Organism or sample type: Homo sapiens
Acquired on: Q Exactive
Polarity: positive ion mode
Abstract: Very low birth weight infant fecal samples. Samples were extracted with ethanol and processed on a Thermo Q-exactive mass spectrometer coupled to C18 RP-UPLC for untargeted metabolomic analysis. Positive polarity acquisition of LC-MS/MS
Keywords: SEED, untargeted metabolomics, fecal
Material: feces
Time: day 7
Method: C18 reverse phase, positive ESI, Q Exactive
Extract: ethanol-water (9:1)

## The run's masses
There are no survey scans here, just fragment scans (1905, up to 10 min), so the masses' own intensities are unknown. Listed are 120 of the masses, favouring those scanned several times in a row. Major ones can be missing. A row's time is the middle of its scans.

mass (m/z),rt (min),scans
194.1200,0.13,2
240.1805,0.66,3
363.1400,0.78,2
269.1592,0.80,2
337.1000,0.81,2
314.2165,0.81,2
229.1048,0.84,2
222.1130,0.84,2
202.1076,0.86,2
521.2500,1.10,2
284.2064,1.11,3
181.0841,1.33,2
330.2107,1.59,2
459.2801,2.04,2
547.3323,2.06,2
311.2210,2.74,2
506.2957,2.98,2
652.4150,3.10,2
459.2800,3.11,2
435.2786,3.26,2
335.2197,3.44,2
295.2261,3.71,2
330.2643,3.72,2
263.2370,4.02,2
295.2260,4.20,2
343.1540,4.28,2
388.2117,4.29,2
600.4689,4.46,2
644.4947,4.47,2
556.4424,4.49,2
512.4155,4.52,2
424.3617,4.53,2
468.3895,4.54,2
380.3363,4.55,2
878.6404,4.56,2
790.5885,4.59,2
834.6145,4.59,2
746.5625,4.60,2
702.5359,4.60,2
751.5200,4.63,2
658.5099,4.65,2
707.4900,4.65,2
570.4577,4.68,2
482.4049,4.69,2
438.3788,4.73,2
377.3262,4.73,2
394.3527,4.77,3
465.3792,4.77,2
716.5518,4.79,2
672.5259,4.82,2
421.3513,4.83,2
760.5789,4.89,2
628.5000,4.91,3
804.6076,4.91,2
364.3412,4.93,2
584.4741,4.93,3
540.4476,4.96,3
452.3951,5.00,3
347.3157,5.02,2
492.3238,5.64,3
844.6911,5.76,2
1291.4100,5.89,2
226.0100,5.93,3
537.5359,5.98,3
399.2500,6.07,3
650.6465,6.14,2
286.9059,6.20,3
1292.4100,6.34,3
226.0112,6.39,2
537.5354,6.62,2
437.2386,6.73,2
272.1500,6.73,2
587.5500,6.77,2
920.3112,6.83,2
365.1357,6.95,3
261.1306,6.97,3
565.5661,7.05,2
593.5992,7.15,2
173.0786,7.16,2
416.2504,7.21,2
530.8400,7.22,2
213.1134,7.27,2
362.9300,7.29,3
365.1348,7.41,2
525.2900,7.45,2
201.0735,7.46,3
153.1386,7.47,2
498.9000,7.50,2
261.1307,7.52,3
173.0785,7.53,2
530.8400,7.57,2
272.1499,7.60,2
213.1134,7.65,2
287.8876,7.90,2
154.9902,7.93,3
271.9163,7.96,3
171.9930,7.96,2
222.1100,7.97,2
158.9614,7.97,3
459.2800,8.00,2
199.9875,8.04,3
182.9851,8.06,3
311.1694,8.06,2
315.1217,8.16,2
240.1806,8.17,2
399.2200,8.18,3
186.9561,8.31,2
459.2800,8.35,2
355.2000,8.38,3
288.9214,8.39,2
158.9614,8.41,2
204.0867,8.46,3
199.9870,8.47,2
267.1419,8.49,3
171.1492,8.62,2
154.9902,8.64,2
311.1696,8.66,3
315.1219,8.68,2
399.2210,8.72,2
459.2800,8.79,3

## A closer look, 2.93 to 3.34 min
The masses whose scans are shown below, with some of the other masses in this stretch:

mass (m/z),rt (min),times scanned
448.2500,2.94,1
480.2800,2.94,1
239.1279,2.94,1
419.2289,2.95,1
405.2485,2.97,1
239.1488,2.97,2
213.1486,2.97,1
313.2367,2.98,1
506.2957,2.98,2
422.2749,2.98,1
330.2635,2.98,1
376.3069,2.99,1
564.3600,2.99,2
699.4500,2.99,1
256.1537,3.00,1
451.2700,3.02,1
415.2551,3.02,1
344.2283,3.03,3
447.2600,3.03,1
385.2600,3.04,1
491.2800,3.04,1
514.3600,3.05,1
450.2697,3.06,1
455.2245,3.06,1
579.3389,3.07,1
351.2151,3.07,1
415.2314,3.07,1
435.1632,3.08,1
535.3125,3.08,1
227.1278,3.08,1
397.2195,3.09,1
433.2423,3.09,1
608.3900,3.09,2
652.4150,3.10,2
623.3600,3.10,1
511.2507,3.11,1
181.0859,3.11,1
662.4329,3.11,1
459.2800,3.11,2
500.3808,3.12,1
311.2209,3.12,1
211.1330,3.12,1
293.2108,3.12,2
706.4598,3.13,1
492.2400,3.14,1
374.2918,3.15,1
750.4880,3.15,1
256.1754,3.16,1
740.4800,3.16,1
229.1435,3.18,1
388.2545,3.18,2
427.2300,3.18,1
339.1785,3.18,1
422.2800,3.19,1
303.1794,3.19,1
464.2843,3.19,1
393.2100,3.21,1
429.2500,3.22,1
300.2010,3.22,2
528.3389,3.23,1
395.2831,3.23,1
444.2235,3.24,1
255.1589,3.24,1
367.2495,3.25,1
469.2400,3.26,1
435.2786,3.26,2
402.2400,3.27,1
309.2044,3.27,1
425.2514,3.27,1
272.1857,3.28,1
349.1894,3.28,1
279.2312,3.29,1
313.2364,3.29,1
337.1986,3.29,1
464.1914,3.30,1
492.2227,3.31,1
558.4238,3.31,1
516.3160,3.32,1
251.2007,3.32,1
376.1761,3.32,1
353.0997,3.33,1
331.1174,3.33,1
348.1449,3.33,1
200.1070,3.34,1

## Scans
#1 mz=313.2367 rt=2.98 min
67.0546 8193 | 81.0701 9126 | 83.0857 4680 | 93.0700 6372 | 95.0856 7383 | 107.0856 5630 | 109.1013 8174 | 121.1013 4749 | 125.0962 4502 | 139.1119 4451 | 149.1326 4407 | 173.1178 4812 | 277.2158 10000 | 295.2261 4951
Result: Composition C18H33O4+; not identified further. Confidence 1.00.
Peak formulas, by exact mass: 295.2261 C18H31O3+ loss of H2O; 277.2158 C18H29O2+ loss of 2 H2O; 173.1178 C9H17O3+ loss of C9H16O; 149.1326 C11H17+ loss of C7H16O4; 139.1119 C9H15O+ loss of C9H18O3; 125.0962 C8H13O+ loss of C10H20O3; 121.1013 C9H13+ loss of C9H20O4; 109.1013 C8H13+; 107.0856 C8H11+; 95.0856 C7H11+; 93.0700 C7H9+; 83.0857 C6H11+; 81.0701 C6H9+; 67.0546 C5H7+

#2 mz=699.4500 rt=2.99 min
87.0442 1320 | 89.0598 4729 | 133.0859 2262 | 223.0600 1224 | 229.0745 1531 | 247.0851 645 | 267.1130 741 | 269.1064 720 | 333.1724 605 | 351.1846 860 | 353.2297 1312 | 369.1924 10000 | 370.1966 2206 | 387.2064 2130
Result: Small ions: 89.0598 C4H9O2+, 87.0442 C4H7O2+. Commonly read as 89.0598 (polyethylene glycol unit), though other structures fit. Formula: undetermined. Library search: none.

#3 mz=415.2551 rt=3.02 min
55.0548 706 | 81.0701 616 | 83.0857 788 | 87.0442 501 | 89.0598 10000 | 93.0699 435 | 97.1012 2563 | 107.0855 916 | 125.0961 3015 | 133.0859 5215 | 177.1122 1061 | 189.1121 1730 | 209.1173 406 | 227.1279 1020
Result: [M+H]+ of C18H38O10; a weak lead is Nonaethylene glycol, OCCOCCOCCOCCOCCOCCOCCOCCOCCO or something close to it. Confidence 0.69.
Peak formulas, by exact mass: 227.1279 C12H19O4+; 209.1173 C12H17O3+; 189.1121 C9H17O4+; 177.1122 C8H17O4+; 125.0961 C8H13O+; 107.0855 C8H11+; 97.1012 C7H13+; 93.0699 C7H9+; 89.0598 C4H9O2+; 87.0442 C4H7O2+; 83.0857 C6H11+; 81.0701 C6H9+; 55.0548 C4H7+
Ranked candidates for C18H38O10 [M+H]+: Nonaethylene glycol, OCCOCCOCCOCCOCCOCCOCCOCCOCCO 0.39; not listed 0.61

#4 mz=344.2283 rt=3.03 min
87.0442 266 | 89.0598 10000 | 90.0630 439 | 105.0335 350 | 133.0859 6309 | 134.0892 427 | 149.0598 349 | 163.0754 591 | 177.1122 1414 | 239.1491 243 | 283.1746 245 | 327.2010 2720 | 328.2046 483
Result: C14H30O8, seen as [M+NH4]+; assigned to heptaethylene glycol, OCCOCCOCCOCCOCCOCCOCCO. Confidence 0.96.
Peak formulas, by exact mass: 327.2010 C14H31O8+ loss of NH3; 177.1122 C8H17O4+; 163.0754 C10H11O2+; 89.0598 C4H9O2+
Ranked candidates for C14H30O8 [M+NH4]+: heptaethylene glycol, OCCOCCOCCOCCOCCOCCOCCO 0.96; not listed 0.04

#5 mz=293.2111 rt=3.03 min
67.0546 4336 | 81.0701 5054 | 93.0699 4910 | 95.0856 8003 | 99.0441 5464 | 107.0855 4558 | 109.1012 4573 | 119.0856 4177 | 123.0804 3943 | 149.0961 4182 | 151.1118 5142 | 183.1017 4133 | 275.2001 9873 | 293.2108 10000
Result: Composition C18H29O3+; not identified further. Confidence 1.00. Likely class: Fatty Acyls.
Peak formulas, by exact mass: 293.2108 C18H29O3+ (precursor); 275.2001 C18H27O2+ loss of H2O; 183.1017 C10H15O3+ loss of C8H14; 151.1118 C10H15O+ loss of C8H14O2; 149.0961 C10H13O+ loss of C8H16O2; 123.0804 C8H11O+ loss of C10H18O2; 119.0856 C9H11+ loss of C9H18O3; 109.1012 C8H13+ loss of C10H16O3; 107.0855 C8H11+ loss of C10H18O3; 99.0441 C5H7O2+ loss of C13H22O; 95.0856 C7H11+ loss of C11H18O3; 93.0699 C7H9+; 81.0701 C6H9+; 67.0546 C5H7+

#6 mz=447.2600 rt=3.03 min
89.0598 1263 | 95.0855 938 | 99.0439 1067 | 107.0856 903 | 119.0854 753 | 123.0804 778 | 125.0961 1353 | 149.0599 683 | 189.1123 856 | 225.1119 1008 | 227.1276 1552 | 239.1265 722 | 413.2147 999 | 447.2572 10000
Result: Ion formula probably C22H39O9+. Another ion of the same compound would help confirm this. Confidence 0.84.
Peak formulas, by exact mass: 447.2572 C22H39O9+ (precursor); 413.2147 C21H33O8+; 239.1265 C13H19O4+; 227.1276 C12H19O4+; 225.1119 C12H17O4+; 189.1123 C9H17O4+; 149.0599 C9H9O2+; 125.0961 C8H13O+; 123.0804 C8H11O+; 119.0854 C9H11+; 107.0856 C8H11+; 99.0439 C5H7O2+; 95.0855 C7H11+; 89.0598 C4H9O2+

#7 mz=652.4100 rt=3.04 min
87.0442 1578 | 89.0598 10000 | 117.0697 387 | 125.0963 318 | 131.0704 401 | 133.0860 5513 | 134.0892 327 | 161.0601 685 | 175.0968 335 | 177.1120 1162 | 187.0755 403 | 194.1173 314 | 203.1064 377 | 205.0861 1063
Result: Likely HO-PEG14-OH, OCCOCCOCCOCCOCCOCCOCCOCCOCCOCCOCCOCCOCCOCCO (C28H58O15, [M+NH4]+). Confidence 0.82. Likely class: Organooxygen compounds.
Peak formulas, by exact mass: 205.0861 C12H13O3+; 187.0755 C12H11O2+; 177.1120 C8H17O4+; 161.0601 C10H9O2+; 131.0704 C6H11O3+; 89.0598 C4H9O2+; 87.0442 C4H7O2+
Ranked candidates for C28H58O15 [M+NH4]+: HO-PEG14-OH, OCCOCCOCCOCCOCCOCCOCCOCCOCCOCCOCCOCCOCCOCCO 0.82; not listed 0.18

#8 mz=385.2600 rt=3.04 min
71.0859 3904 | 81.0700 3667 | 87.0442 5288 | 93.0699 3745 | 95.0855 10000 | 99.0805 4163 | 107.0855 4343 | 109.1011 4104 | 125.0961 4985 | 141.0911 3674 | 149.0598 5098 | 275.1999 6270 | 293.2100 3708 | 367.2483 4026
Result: Ion formula probably C21H37O6+. Confidence 0.56.
Peak formulas, by exact mass: 367.2483 C21H35O5+ loss of H2O; 293.2100 C18H29O3+ loss of C3H8O3; 275.1999 C18H27O2+; 149.0598 C9H9O2+; 141.0911 C8H13O2+; 125.0961 C8H13O+; 109.1011 C8H13+; 107.0855 C8H11+; 99.0805 C6H11O+; 95.0855 C7H11+; 93.0699 C7H9+; 87.0442 C4H7O2+; 81.0700 C6H9+; 71.0859 C5H11+

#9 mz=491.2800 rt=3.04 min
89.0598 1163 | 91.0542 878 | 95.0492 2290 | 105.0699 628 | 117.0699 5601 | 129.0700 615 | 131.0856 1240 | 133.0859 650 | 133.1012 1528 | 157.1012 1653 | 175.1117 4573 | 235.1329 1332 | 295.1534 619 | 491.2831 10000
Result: Small ions: 157.1012 C12H13+, 131.0856 C10H11+, 129.0700 C10H9+, 117.0699 C9H9+, 105.0699 C8H9+, 91.0542 C7H7+, 89.0598 C4H9O2+. Commonly read as 91.0542 (benzyl or tropylium), 89.0598 (polyethylene glycol unit), though other structures fit. Formula: undetermined. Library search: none.

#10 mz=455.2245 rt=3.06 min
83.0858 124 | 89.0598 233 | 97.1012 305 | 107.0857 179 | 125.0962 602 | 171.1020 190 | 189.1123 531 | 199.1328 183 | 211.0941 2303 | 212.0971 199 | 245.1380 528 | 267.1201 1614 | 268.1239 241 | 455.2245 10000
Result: Ion formula probably C21H36NaO9+.
Peak formulas, by exact mass: 455.2245 C21H36NaO9+ (precursor); 267.1201 C12H20NaO5+ loss of C9H16O4; 245.1380 C12H21O5+; 211.0941 C9H16NaO4+; 199.1328 C11H19O3+; 189.1123 C9H17O4+; 171.1020 C9H15O3+; 125.0962 C8H13O+; 107.0857 C8H11+; 97.1012 C7H13+; 89.0598 C4H9O2+; 83.0858 C6H11+

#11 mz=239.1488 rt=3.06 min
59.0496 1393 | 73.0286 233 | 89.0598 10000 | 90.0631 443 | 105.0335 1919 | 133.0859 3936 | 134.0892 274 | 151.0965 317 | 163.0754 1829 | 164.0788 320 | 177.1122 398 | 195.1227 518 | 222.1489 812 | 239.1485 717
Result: Likely pentaethylene glycol, OCCOCCOCCOCCOCCO or a close isomer (C10H22O6, [M+H]+). Confidence 0.73. Likely class: Organooxygen compounds.
Peak formulas, by exact mass: 239.1485 C10H23O6+ (precursor); 195.1227 C8H19O5+ loss of C2H4O; 105.0335 C7H5O+; 89.0598 C4H9O2+ loss of C6H14O4; 59.0496 C3H7O+ loss of C7H16O5
Ranked candidates for C10H22O6 [M+H]+: pentaethylene glycol, OCCOCCOCCOCCOCCO 0.45; not listed 0.55

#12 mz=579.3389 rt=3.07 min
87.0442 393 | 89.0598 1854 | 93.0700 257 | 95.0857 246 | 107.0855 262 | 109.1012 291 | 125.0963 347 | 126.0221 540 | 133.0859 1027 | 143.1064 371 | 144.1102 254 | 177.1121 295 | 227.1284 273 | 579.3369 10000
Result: Small ions: 109.1012 C8H13+, 107.0855 C8H11+, 95.0857 C7H11+, 93.0700 C7H9+, 89.0598 C4H9O2+, 87.0442 C4H7O2+. Commonly read as 89.0598 (polyethylene glycol unit), though other structures fit. Formula: undetermined. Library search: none.

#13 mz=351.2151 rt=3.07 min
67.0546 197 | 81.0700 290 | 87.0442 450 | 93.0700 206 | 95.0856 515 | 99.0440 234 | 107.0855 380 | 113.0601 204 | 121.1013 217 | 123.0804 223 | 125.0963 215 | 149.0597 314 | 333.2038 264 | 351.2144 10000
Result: Ion formula probably C18H32NaO5+. Confidence 0.56.
Peak formulas, by exact mass: 351.2144 C18H32NaO5+ (precursor); 333.2038 C18H30NaO4+ loss of H2O; 149.0597 C9H9O2+; 125.0963 C8H13O+; 123.0804 C8H11O+; 121.1013 C9H13+; 113.0601 C6H9O2+; 107.0855 C8H11+; 99.0440 C5H7O2+; 95.0856 C7H11+; 93.0700 C7H9+; 87.0442 C4H7O2+; 81.0700 C6H9+; 67.0546 C5H7+

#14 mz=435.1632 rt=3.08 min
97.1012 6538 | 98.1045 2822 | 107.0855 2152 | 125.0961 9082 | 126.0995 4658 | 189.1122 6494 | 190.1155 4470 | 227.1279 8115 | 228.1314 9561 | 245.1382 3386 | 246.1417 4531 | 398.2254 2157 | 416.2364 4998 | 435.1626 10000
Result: C20H28NaO9+; most likely C20H28O9 as [M+Na]+. No structure assigned. Another ion of the same compound would help confirm this. Confidence 0.71.
Peak formulas, by exact mass: 435.1626 C20H28NaO9+ (precursor); 246.1417 C19H18+•; 245.1382 C12H21O5+ loss of C8H7NaO4; 227.1279 C12H19O4+; 189.1122 C9H17O4+; 125.0961 C8H13O+; 107.0855 C8H11+; 97.1012 C7H13+

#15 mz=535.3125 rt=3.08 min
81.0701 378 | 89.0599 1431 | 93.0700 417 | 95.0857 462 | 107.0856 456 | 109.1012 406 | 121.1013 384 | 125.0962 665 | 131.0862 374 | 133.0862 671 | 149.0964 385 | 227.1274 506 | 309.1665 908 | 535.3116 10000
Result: Small ions: 131.0862 C10H11+, 121.1013 C9H13+, 109.1012 C8H13+, 107.0856 C8H11+, 95.0857 C7H11+, 93.0700 C7H9+, 89.0599 C4H9O2+, 81.0701 C6H9+. Commonly read as 89.0599 (polyethylene glycol unit), though other structures fit. Formula: undetermined. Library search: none.

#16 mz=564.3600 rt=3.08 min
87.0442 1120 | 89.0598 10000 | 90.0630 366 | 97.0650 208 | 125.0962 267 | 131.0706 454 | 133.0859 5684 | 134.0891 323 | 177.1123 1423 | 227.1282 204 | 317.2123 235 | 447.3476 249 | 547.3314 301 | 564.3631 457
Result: C24H50O13, [M+NH4]+: dodecaethylene glycol or an isomer (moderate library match). OCCOCCOCCOCCOCCOCCOCCOCCOCCOCCOCCOCCO.
Peak formulas, by exact mass: 564.3631 C24H54NO13+ (precursor); 547.3314 C24H51O13+ loss of NH3; 177.1123 C8H17O4+; 131.0706 C6H11O3+; 89.0598 C4H9O2+; 87.0442 C4H7O2+

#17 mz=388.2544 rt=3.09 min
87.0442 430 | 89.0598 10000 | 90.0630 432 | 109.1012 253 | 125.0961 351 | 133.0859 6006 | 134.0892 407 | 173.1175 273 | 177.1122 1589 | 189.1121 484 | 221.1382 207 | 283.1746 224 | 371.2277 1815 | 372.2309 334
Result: Likely Octaethylene glycol, OCCOCCOCCOCCOCCOCCOCCOCCO (C16H34O9, [M+NH4]+). Confidence 0.89. Likely class: Organooxygen compounds.
Peak formulas, by exact mass: 371.2277 C16H35O9+ loss of NH3; 189.1121 C9H17O4+; 177.1122 C8H17O4+; 89.0598 C4H9O2+; 87.0442 C4H7O2+
Ranked candidates for C16H34O9 [M+NH4]+: Octaethylene glycol, OCCOCCOCCOCCOCCOCCOCCOCCO 0.89; not listed 0.11

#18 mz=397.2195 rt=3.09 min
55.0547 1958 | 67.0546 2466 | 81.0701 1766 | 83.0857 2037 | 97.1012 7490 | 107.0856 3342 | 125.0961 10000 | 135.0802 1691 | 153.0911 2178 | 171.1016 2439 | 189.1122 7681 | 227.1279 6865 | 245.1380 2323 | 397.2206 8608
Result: Small ions: 107.0856 C8H11+, 97.1012 C7H13+, 83.0857 C6H11+, 81.0701 C6H9+, 67.0546 C5H7+, 55.0547 C4H7+. Candidate ion formulas, none certain: C21H33O7+, score 0.23. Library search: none.

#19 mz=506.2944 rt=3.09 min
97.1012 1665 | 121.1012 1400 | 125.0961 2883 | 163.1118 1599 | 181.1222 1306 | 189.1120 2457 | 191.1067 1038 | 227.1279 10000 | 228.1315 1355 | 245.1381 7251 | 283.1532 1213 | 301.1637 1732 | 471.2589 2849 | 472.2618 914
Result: Ion formula probably C24H44NO10+. Confidence 0.88.
Peak formulas, by exact mass: 471.2589 C24H39O9+ loss of H2O + NH3; 301.1637 C15H25O6+; 283.1532 C15H23O5+; 245.1381 C12H21O5+; 227.1279 C12H19O4+; 191.1067 C12H15O2+; 189.1120 C9H17O4+; 181.1222 C11H17O2+; 163.1118 C11H15O+; 125.0961 C8H13O+; 121.1012 C9H13+; 97.1012 C7H13+

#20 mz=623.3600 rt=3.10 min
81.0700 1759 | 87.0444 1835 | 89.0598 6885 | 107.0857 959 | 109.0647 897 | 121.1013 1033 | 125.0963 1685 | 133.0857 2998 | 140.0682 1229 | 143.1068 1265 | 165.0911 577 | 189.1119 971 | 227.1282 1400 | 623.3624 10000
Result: Small ions: 121.1013 C9H13+, 107.0857 C8H11+, 89.0598 C4H9O2+, 87.0444 C4H7O2+, 81.0700 C6H9+. Commonly read as 89.0598 (polyethylene glycol unit), though other structures fit. Candidate ion formulas, none certain: C37H51O8+, score 0.15. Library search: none.

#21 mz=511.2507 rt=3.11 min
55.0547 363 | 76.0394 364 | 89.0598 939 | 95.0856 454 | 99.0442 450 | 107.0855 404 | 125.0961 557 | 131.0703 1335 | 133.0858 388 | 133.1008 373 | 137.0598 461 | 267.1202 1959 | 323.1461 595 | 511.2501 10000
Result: Ion formula probably C24H40NaO10+. Another ion of the same compound would help confirm this. Confidence 0.85.
Peak formulas, by exact mass: 511.2501 C24H40NaO10+ (precursor); 323.1461 C15H24NaO6+ loss of C9H16O4; 267.1202 C12H20NaO5+; 137.0598 C8H9O2+; 131.0703 C6H11O3+; 125.0961 C8H13O+; 107.0855 C8H11+; 99.0442 C5H7O2+; 95.0856 C7H11+; 89.0598 C4H9O2+; 55.0547 C4H7+

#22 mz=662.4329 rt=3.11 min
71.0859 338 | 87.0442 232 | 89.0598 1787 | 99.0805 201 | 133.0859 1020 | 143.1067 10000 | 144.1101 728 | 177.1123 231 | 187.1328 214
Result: Likely CCCCCC(=O)OCCOCCOCCOCCOCCOCCOCCOCCOCCOCCOCCOCCO (C30H60O14, [M+NH4]+). Confidence 0.74. Likely class: Fatty Acyls.
Peak formulas, by exact mass: 143.1067 C8H15O2+; 89.0598 C4H9O2+
Ranked candidates for C30H60O14 [M+NH4]+: CCCCCC(=O)OCCOCCOCCOCCOCCOCCOCCOCCOCCOCCOCCOCCO 0.74; not listed 0.26

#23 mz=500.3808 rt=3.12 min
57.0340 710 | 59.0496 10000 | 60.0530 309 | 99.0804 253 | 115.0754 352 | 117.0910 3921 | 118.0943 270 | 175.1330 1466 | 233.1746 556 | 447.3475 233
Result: Likely PPG (8), CC(O)COC(C)COC(C)COC(C)COC(C)COC(C)COC(C)COC(C)CO (C24H50O9, [M+NH4]+). Confidence 0.72. Likely class: Organooxygen compounds.
Peak formulas, by exact mass: 233.1746 C12H25O4+; 175.1330 C9H19O3+; 117.0910 C6H13O2+; 59.0496 C3H7O+; 57.0340 C3H5O+
Ranked candidates for C24H50O9 [M+NH4]+: PPG (8), CC(O)COC(C)COC(C)COC(C)COC(C)COC(C)COC(C)COC(C)CO 0.72; CC(O)COC(C)COC(C)COC(C)COCC(C)OCC(C)OCC(C)OCC(C)O 0.06; not listed 0.22

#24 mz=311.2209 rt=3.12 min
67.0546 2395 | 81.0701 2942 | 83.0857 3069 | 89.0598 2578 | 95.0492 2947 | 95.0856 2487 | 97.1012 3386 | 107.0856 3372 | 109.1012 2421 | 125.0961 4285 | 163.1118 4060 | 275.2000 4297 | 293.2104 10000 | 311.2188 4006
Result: Composition C18H31O4+; not identified further. Confidence 1.00.
Peak formulas, by exact mass: 311.2188 C18H31O4+ (precursor); 293.2104 C18H29O3+ loss of H2O; 275.2000 C18H27O2+ loss of 2 H2O; 163.1118 C11H15O+ loss of C7H16O3; 125.0961 C8H13O+ loss of C10H18O3; 109.1012 C8H13+; 107.0856 C8H11+; 97.1012 C7H13+; 95.0856 C7H11+; 95.0492 C6H7O+; 83.0857 C6H11+; 81.0701 C6H9+; 67.0546 C5H7+

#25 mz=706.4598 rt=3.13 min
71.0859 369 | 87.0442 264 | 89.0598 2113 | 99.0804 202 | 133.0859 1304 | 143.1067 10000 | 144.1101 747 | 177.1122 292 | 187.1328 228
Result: C32H68NO15+; most likely C32H64O15 as [M+NH4]+. No structure assigned. Confidence 0.99.
Peak formulas, by exact mass: 143.1067 C8H15O2+; 89.0598 C4H9O2+
Ranked candidates for C32H64O15 [M+NH4]+: CCCCCC(=O)OCCOCCOCCOCCOCCOCCOCCOCCOCCOCCOCCOCCOCCO (in silico) 0.18; not listed 0.82

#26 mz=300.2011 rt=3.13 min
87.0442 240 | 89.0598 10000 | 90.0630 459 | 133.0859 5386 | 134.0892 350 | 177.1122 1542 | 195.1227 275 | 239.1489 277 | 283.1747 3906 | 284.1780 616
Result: C12H26O7, seen as [M+NH4]+; assigned to Hexaethylene glycol, OCCOCCOCCOCCOCCOCCO. Confidence 0.94. Likely class: Organooxygen compounds.
Peak formulas, by exact mass: 283.1747 C12H27O7+ loss of NH3; 89.0598 C4H9O2+
Ranked candidates for C12H26O7 [M+NH4]+: Hexaethylene glycol, OCCOCCOCCOCCOCCOCCO 0.94; not listed 0.06

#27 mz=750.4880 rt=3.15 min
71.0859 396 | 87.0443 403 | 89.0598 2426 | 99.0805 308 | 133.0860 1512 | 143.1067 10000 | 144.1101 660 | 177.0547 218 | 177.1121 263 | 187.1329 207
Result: C34H72NO16+; most likely C34H68O16 as [M+NH4]+. No structure assigned. Confidence 0.89.
Peak formulas, by exact mass: 143.1067 C8H15O2+; 89.0598 C4H9O2+; 87.0443 C4H7O2+
Ranked candidates for C34H68O16 [M+NH4]+: CCCCCC(=O)OCCOCCOCCOCCOCCOCCOCCOCCOCCOCCOCCOCCOCCOCCO (in silico) 0.20; not listed 0.80

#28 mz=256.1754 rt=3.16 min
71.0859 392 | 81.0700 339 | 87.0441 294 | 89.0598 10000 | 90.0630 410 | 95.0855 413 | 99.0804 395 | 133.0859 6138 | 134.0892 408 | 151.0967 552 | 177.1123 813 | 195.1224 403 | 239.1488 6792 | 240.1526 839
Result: Likely pentaethylene glycol, OCCOCCOCCOCCOCCO (C10H22O6, [M+NH4]+). Confidence 0.89. Likely class: Organooxygen compounds.
Peak formulas, by exact mass: 239.1488 C10H23O6+ loss of NH3; 195.1224 C8H19O5+ loss of C2H7NO; 177.1123 C8H17O4+; 151.0967 C6H15O4+ loss of C4H11NO2; 95.0855 C7H11+; 89.0598 C4H9O2+
Ranked candidates for C10H22O6 [M+NH4]+: pentaethylene glycol, OCCOCCOCCOCCOCCO 0.89; not listed 0.11

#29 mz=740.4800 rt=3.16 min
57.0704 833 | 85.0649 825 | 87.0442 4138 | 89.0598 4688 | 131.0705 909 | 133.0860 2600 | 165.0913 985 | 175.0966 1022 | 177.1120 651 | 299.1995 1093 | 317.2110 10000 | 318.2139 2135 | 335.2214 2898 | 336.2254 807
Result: Small ions: 89.0598 C4H9O2+, 87.0442 C4H7O2+, 57.0704 C4H9+. Commonly read as 89.0598 (polyethylene glycol unit), though other structures fit. Formula: undetermined. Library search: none.

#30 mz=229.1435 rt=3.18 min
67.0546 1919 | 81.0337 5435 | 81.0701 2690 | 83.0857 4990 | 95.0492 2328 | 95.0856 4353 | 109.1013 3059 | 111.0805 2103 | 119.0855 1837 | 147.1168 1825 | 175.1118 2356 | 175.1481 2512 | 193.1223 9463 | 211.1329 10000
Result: Composition C12H21O4+; not identified further. Confidence 1.00.
Peak formulas, by exact mass: 211.1329 C12H19O3+ loss of H2O; 193.1223 C12H17O2+ loss of 2 H2O; 175.1118 C12H15O+ loss of 3 H2O; 147.1168 C11H15+; 119.0855 C9H11+; 111.0805 C7H11O+ loss of C5H10O3; 109.1013 C8H13+ loss of C4H8O4; 95.0856 C7H11+ loss of C5H10O4; 95.0492 C6H7O+ loss of C6H14O3; 83.0857 C6H11+ loss of C6H10O4; 81.0701 C6H9+ loss of C6H12O4; 81.0337 C5H5O+ loss of C7H16O3; 67.0546 C5H7+ loss of C7H14O4

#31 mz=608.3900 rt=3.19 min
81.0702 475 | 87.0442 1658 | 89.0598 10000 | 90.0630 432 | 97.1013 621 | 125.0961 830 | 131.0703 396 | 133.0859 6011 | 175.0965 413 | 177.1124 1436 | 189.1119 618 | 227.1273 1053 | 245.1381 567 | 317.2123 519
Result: C26H54O14, seen as [M+NH4]+; assigned to HO-PEG13-OH, OCCOCCOCCOCCOCCOCCOCCOCCOCCOCCOCCOCCOCCO. Confidence 0.93. Likely class: Organooxygen compounds.
Peak formulas, by exact mass: 317.2123 C20H29O3+; 245.1381 C12H21O5+; 227.1273 C12H19O4+; 189.1119 C9H17O4+; 177.1124 C8H17O4+; 175.0965 C8H15O4+; 125.0961 C8H13O+; 97.1013 C7H13+; 89.0598 C4H9O2+; 87.0442 C4H7O2+; 81.0702 C6H9+
Ranked candidates for C26H54O14 [M+NH4]+: HO-PEG13-OH, OCCOCCOCCOCCOCCOCCOCCOCCOCCOCCOCCOCCOCCO 0.93; not listed 0.07

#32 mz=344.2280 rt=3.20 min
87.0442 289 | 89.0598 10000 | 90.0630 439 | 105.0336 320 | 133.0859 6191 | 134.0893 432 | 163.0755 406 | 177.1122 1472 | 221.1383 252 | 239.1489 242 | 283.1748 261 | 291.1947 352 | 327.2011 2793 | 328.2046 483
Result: C14H30O8, seen as [M+NH4]+; assigned to heptaethylene glycol, OCCOCCOCCOCCOCCOCCOCCO. Confidence 0.95. Likely class: Organooxygen compounds.
Peak formulas, by exact mass: 327.2011 C14H31O8+ loss of NH3; 177.1122 C8H17O4+; 163.0755 C10H11O2+; 89.0598 C4H9O2+
Ranked candidates for C14H30O8 [M+NH4]+: heptaethylene glycol, OCCOCCOCCOCCOCCOCCOCCO 0.95; not listed 0.05

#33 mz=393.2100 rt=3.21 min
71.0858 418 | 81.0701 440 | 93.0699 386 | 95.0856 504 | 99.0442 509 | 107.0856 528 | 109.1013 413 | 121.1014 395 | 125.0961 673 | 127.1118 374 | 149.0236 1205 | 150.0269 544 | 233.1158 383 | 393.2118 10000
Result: [M+Na]+ of C16H34O9; best candidate, uncertain: Octaethylene glycol, OCCOCCOCCOCCOCCOCCOCCOCCO. Another ion of the same compound would help confirm this. Confidence 0.62.
Peak formulas, by exact mass: 393.2118 C16H34NaO9+ (precursor); 149.0236 C8H5O3+; 127.1118 C8H15O+; 125.0961 C8H13O+; 121.1014 C9H13+; 109.1013 C8H13+; 107.0856 C8H11+; 99.0442 C5H7O2+; 95.0856 C7H11+; 93.0699 C7H9+; 81.0701 C6H9+; 71.0858 C5H11+

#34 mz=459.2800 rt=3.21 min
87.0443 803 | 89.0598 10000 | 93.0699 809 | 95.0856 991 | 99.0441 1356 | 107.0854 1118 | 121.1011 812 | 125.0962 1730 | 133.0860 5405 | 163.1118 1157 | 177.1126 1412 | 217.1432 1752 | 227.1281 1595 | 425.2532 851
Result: Likely decaethylene glycol, OCCOCCOCCOCCOCCOCCOCCOCCOCCOCCO (C20H42O11, [M+H]+). Confidence 0.82. Likely class: Organooxygen compounds.
Peak formulas, by exact mass: 227.1281 C12H19O4+; 217.1432 C11H21O4+; 177.1126 C8H17O4+; 163.1118 C11H15O+; 125.0962 C8H13O+; 121.1011 C9H13+; 107.0854 C8H11+; 99.0441 C5H7O2+; 95.0856 C7H11+; 93.0699 C7H9+; 89.0598 C4H9O2+; 87.0443 C4H7O2+
Ranked candidates for C20H42O11 [M+H]+: decaethylene glycol, OCCOCCOCCOCCOCCOCCOCCOCCOCCOCCO 0.82; not listed 0.18

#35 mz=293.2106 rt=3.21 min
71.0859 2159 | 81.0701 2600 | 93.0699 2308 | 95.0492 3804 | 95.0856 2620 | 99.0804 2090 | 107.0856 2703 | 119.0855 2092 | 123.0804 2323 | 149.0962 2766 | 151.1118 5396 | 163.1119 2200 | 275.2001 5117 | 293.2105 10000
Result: Composition C18H29O3+; not identified further. Confidence 1.00. Likely class: Fatty Acyls.
Peak formulas, by exact mass: 293.2105 C18H29O3+ (precursor); 275.2001 C18H27O2+ loss of H2O; 163.1119 C11H15O+ loss of C7H14O2; 151.1118 C10H15O+ loss of C8H14O2; 149.0962 C10H13O+ loss of C8H16O2; 123.0804 C8H11O+ loss of C10H18O2; 119.0855 C9H11+ loss of C9H18O3; 107.0856 C8H11+ loss of C10H18O3; 99.0804 C6H11O+ loss of C12H18O2; 95.0856 C7H11+ loss of C11H18O3; 95.0492 C6H7O+ loss of C12H22O2; 93.0699 C7H9+; 81.0701 C6H9+; 71.0859 C5H11+

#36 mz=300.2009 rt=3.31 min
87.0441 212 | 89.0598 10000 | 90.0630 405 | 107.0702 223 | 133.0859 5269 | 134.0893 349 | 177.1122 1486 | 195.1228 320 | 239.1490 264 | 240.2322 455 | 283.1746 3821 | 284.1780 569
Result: C12H26O7, seen as [M+NH4]+; assigned to Hexaethylene glycol, OCCOCCOCCOCCOCCOCCO. Confidence 0.94.
Peak formulas, by exact mass: 283.1746 C12H27O7+ loss of NH3; 89.0598 C4H9O2+
Ranked candidates for C12H26O7 [M+NH4]+: Hexaethylene glycol, OCCOCCOCCOCCOCCOCCO 0.94; not listed 0.06

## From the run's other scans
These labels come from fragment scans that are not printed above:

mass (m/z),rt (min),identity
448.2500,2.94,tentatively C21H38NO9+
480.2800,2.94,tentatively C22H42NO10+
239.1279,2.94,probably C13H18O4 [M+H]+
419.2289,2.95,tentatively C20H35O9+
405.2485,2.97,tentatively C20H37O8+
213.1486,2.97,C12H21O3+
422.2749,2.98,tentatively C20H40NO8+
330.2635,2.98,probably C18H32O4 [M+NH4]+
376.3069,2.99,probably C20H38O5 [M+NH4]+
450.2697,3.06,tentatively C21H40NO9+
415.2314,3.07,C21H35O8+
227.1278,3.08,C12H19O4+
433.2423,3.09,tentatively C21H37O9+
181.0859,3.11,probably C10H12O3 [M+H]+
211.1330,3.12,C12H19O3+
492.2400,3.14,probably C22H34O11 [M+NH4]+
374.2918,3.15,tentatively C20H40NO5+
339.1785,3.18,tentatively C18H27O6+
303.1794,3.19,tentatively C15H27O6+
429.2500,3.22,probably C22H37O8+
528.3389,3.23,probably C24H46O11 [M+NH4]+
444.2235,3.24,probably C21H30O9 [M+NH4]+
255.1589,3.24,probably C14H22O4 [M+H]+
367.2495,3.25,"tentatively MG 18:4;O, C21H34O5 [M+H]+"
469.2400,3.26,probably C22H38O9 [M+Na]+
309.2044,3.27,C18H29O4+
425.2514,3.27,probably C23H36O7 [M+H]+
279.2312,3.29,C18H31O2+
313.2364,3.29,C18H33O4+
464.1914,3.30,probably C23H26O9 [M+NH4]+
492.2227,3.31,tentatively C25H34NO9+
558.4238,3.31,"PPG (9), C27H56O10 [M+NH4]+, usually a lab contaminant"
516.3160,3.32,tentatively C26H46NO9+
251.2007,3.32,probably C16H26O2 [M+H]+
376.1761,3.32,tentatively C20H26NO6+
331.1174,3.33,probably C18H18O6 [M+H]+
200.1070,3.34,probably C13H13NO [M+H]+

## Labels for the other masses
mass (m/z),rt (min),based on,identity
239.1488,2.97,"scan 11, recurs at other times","likely pentaethylene glycol or an isomer, C10H22O6 [M+H]+, usually a lab contaminant (perhaps background, or a peak's tail)"
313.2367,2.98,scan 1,C18H33O4+
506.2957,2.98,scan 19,tentatively C24H44NO10+
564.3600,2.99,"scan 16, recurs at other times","tentatively dodecaethylene glycol or an isomer, C24H50O13 [M+NH4]+, usually a lab contaminant (perhaps background, or a peak's tail)"
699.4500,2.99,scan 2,unknown
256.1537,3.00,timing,probably [M+NH4]+ of the molecule that gives 239.1279 (C13H18O4)
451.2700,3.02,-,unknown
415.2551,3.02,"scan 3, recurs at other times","tentatively Nonaethylene glycol or an isomer, C18H38O10 [M+H]+, usually a lab contaminant (perhaps background, or a peak's tail)"
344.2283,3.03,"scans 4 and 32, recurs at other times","heptaethylene glycol, C14H30O8 [M+NH4]+, usually a lab contaminant (perhaps background, or a peak's tail)"
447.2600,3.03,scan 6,tentatively C22H39O9+
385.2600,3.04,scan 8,tentatively C21H37O6+
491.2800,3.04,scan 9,unknown
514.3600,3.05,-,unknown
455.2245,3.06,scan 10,tentatively C21H36NaO9+
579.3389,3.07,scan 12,unknown
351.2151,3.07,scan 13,tentatively C18H32NaO5+
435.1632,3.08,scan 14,probably C20H28O9 [M+Na]+
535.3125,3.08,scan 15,unknown
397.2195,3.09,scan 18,unknown
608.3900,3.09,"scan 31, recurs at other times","HO-PEG13-OH, C26H54O14 [M+NH4]+, usually a lab contaminant (perhaps background, or a peak's tail)"
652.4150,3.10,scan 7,"likely HO-PEG14-OH, C28H58O15 [M+NH4]+, usually a lab contaminant"
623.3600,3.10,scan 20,unknown
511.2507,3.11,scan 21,tentatively C24H40NaO10+
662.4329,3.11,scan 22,"likely CCCCCC(=O)OCCOCCOCCOCCOCCOCCOCCOCCOCCOCCOCCOCCO, C30H60O14 [M+NH4]+, usually a lab contaminant"
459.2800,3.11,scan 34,"likely decaethylene glycol, C20H42O11 [M+H]+, usually a lab contaminant"
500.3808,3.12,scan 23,"likely PPG (8), C24H50O9 [M+NH4]+, usually a lab contaminant"
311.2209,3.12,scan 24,C18H31O4+
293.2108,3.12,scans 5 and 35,C18H29O3+
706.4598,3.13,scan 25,probably C32H64O15 [M+NH4]+
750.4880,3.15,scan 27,probably C34H68O16 [M+NH4]+
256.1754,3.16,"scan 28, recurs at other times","likely pentaethylene glycol, C10H22O6 [M+NH4]+, usually a lab contaminant (perhaps background, or a peak's tail)"
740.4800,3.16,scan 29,unknown
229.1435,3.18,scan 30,C12H21O4+
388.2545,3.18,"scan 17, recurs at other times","likely Octaethylene glycol, C16H34O9 [M+NH4]+, usually a lab contaminant (perhaps background, or a peak's tail)"
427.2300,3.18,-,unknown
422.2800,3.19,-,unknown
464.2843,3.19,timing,probably [M+NH4]+ of the molecule that gives 469.2400 (C22H38O9)
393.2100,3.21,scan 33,"tentatively Octaethylene glycol, C16H34O9 [M+Na]+, usually a lab contaminant"
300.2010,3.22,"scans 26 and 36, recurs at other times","Hexaethylene glycol, C12H26O7 [M+NH4]+, usually a lab contaminant (perhaps background, or a peak's tail)"
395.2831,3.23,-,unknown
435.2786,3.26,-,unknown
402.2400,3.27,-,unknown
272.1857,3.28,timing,probably [M+NH4]+ of the molecule that gives 255.1589 (C14H22O4)
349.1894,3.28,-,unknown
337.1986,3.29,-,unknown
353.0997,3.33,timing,probably [M+Na]+ of the molecule that gives 331.1174 (C18H18O6)
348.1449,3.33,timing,probably [M+NH4]+ of the molecule that gives 331.1174 (C18H18O6)

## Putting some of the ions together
- At 2.94 min, 2 masses probably come from one molecule, C13H18O4: 239.1279 [M+H]+ and 256.1537 [M+NH4]+.
- At 3.24 min, 2 masses probably come from one molecule, C14H22O4: 255.1589 [M+H]+ and 272.1857 [M+NH4]+.
- At 3.26 min, 2 masses probably come from one molecule, C22H38O9: 469.2400 [M+Na]+ and 464.2843 [M+NH4]+.
- At 3.33 min, 3 masses probably come from one molecule, C18H18O6: 331.1174 [M+H]+, 353.0997 [M+Na]+ and 348.1449 [M+NH4]+.